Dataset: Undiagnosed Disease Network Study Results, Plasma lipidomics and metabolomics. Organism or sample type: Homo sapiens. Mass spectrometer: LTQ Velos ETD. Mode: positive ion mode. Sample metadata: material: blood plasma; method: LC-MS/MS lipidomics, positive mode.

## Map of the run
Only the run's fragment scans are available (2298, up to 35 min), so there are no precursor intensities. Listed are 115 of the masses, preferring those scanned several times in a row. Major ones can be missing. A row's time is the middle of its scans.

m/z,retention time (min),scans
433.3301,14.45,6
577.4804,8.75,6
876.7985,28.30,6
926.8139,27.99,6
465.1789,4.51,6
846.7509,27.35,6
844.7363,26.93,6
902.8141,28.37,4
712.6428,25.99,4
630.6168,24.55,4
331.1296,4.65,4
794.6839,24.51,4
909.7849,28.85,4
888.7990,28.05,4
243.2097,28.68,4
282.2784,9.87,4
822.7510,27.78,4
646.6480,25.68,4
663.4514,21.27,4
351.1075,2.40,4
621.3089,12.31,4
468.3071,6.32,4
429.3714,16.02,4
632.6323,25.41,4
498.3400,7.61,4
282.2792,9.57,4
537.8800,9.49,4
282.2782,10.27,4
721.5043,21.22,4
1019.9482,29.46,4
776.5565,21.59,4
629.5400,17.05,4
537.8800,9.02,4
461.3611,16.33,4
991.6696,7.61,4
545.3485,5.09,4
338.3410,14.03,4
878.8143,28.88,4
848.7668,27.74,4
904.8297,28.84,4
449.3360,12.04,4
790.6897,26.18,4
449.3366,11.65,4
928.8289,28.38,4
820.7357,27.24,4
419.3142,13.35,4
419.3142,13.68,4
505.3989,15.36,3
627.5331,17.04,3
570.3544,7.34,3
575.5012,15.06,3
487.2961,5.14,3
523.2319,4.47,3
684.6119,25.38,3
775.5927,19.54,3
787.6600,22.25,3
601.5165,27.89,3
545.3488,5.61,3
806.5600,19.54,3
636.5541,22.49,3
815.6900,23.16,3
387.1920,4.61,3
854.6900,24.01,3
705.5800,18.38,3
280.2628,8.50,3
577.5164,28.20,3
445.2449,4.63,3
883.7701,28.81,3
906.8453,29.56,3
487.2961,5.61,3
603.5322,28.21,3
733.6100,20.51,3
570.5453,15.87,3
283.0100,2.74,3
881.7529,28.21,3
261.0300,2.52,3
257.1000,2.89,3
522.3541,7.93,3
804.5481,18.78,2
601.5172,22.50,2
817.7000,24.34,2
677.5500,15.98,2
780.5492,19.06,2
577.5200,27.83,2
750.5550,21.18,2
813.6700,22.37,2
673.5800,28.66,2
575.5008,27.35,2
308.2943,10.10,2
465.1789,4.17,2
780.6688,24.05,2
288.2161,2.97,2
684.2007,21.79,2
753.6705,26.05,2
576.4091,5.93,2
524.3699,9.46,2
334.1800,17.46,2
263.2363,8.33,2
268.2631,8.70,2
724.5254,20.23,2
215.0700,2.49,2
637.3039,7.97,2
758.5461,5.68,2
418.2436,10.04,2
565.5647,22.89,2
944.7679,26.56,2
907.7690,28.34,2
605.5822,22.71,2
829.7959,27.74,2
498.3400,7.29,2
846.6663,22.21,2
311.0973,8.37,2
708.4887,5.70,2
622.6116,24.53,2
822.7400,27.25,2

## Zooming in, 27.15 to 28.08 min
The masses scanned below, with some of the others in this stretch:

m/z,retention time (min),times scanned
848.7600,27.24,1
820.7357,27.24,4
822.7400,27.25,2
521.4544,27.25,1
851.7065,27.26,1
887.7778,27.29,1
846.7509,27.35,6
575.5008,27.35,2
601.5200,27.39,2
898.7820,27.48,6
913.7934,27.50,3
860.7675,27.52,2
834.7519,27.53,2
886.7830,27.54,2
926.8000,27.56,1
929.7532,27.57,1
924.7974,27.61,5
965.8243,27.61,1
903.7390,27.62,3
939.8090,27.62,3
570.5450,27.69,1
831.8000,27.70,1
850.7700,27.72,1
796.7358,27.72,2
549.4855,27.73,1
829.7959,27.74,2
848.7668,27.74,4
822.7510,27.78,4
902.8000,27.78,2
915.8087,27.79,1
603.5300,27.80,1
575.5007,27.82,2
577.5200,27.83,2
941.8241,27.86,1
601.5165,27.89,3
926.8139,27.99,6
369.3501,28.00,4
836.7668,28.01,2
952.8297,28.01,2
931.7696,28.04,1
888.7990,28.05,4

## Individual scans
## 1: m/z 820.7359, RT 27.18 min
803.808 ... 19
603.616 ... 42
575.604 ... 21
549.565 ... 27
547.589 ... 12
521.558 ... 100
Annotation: The ion is C51H98NO6+. This scan alone may not settle the call.

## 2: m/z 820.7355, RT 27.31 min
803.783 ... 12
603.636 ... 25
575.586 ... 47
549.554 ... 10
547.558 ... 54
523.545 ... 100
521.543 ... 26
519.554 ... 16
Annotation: Best ion formula, uncertain: C51H98NO6+. This scan alone may not settle the call.

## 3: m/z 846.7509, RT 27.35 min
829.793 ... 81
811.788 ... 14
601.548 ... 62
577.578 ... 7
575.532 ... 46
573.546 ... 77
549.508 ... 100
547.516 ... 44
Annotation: The ion is C53H100NO6+. This scan alone may not settle the call.

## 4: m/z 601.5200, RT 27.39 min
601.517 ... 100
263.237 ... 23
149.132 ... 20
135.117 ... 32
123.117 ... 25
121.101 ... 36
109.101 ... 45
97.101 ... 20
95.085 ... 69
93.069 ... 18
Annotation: Ion C39H69O4+, likely [M+H-H2O]+ of C39H70O5; structure open. Confidence 0.85.

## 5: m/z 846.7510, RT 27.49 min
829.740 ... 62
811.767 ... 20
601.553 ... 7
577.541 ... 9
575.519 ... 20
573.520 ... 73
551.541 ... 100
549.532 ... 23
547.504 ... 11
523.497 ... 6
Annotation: The ion is C53H100NO6+. This scan alone may not settle the call.

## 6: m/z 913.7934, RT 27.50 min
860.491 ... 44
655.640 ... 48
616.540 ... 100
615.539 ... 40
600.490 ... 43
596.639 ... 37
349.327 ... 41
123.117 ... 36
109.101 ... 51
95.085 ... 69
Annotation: Best ion formula, uncertain: C57H105N2O6+. This ion alone may not settle the call.

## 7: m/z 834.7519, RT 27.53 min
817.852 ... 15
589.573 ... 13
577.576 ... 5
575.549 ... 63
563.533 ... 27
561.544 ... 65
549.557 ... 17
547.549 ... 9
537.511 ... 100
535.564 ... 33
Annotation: Best ion formula, uncertain: C52H100NO6+.

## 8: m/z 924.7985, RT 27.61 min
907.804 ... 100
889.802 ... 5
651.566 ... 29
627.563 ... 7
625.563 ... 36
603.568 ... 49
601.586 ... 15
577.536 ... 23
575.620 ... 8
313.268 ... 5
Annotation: Best ion formula, uncertain: C59H106NO6+.

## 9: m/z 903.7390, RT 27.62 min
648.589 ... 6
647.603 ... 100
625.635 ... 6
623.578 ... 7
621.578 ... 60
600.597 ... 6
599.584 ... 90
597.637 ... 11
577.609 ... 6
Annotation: Best ion formula, uncertain: C57H100NaO6+. This scan alone may not settle the call.

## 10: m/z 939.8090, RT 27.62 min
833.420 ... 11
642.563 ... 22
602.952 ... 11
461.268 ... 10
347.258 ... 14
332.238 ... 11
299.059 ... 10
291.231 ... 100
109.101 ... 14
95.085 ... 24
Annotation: Best ion formula, uncertain: C59H107N2O6+. This ion alone may not settle the call. Confidence 0.56.

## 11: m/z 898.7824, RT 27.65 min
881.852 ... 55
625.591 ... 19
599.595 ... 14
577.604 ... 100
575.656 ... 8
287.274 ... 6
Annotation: Fragments: 625.591 C43H77O2+, 599.595 C38H79O4+. Best ion formula, uncertain: C57H104NO6+.

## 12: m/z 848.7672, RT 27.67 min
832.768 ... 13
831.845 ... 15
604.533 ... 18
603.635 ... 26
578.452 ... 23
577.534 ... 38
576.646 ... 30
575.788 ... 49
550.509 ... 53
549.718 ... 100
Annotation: Best ion formula, uncertain: C53H102NO6+.

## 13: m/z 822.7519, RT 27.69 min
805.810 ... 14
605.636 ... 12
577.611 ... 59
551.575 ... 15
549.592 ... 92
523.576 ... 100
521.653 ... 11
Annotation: The ion is C51H100NO6+. This scan alone may not settle the call.

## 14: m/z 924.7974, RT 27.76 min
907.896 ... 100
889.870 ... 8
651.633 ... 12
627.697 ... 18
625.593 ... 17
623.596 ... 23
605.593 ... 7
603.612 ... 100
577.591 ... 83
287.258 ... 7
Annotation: Best ion formula, uncertain: C59H106NO6+. This scan alone may not settle the call.

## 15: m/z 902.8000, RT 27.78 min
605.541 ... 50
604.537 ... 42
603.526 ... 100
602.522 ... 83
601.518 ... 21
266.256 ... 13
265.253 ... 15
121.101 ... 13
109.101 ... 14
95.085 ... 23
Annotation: Low-mass fragments fit 121.101 C9H13+, 109.101 C8H13+, 95.085 C7H11+.

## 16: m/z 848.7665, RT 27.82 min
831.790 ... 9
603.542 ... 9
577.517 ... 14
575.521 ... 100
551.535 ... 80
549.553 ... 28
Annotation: Assigned product ions: 577.517 C37H69O4+, 575.521 C34H71O6+. Ion C53H102NO6+, likely [M+NH4]+ of C53H98O6; structure open. Confidence 0.89.

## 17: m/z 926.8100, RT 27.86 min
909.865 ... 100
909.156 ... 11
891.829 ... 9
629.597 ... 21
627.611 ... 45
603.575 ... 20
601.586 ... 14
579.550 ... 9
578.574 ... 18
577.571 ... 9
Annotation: The ion is C59H108NO6+. This scan alone may not settle the call. Much of the strong signal is not assigned to this ion.

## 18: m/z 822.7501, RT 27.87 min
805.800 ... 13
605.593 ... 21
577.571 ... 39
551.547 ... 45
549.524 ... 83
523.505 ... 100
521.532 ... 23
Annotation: Best ion formula, uncertain: C51H100NO6+. This scan alone may not settle the call.

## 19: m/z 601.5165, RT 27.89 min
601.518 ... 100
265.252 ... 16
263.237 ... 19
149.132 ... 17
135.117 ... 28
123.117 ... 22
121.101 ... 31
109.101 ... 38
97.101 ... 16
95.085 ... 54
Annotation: Best ion formula, uncertain: C39H69O4+. Confidence 0.85.

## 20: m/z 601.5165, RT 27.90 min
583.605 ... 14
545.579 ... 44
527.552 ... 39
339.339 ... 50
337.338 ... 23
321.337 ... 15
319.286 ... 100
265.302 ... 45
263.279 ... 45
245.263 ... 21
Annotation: Best ion formula, uncertain: C39H69O4+. This scan alone may not settle the call.

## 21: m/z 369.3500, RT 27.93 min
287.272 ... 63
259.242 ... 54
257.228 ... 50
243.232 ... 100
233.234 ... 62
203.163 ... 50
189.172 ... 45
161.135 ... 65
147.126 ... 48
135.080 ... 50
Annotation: Best ion formula, uncertain: C27H45+. This scan alone may not settle the call. Much of the strong signal is not assigned to this ion.

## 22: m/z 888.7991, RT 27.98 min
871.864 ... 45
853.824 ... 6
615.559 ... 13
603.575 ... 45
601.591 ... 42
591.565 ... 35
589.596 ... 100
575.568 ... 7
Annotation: Best ion formula, uncertain: C56H106NO6+.

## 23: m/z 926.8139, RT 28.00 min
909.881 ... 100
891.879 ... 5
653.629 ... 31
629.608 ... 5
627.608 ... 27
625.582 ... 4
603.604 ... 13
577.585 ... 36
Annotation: Assigned product ions: 629.608 C39H81O5+, 627.608 C43H79O2+. Best ion formula, uncertain: C59H108NO6+. Much of the strong signal is not assigned to this ion.

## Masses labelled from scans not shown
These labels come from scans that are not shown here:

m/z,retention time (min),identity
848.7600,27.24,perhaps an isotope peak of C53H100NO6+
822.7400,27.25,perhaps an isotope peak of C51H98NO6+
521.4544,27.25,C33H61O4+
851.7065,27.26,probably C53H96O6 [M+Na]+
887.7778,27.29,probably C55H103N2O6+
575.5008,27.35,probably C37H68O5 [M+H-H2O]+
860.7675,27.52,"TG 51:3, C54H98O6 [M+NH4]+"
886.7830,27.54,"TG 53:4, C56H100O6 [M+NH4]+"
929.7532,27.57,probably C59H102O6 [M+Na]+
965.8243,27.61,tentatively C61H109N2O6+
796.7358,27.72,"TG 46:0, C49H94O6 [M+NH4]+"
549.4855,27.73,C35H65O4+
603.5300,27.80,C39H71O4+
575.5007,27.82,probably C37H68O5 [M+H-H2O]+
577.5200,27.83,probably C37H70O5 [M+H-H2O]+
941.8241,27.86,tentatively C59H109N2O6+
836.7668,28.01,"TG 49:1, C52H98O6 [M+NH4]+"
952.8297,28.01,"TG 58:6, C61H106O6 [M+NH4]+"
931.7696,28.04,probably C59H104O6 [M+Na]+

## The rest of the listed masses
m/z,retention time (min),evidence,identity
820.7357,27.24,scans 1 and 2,probably C51H98NO6+
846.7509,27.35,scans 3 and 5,probably C53H100NO6+
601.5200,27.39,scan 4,probably C39H70O5 [M+H-H2O]+
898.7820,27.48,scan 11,tentatively C57H104NO6+
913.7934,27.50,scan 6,tentatively C57H105N2O6+
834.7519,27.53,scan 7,tentatively C52H100NO6+
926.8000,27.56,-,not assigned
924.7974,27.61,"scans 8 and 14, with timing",probably [M+NH4]+ of the molecule that gives 929.7532 (C59H102O6)
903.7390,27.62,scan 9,tentatively C57H100NaO6+
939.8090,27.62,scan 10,tentatively C59H107N2O6+
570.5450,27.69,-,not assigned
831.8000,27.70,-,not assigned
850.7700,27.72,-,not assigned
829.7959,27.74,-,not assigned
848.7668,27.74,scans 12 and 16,probably C53H98O6 [M+NH4]+
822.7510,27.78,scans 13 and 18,probably C51H100NO6+
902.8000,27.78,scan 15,not assigned
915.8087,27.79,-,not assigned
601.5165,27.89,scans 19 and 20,tentatively C39H69O4+
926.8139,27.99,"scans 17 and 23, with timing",probably [M+NH4]+ of the molecule that gives 931.7696 (C59H104O6)
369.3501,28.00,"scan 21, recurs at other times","tentatively C27H45+ (the spectrum may be mixed) (perhaps background, or a peak's tail)"
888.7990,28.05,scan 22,tentatively C56H106NO6+

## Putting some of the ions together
- At 27.57 min, 2 masses probably come from one molecule, C59H102O6: 929.7532 [M+Na]+ and 924.7974 [M+NH4]+.
- At 28.04 min, 2 masses probably come from one molecule, C59H104O6: 931.7696 [M+Na]+ and 926.8139 [M+NH4]+.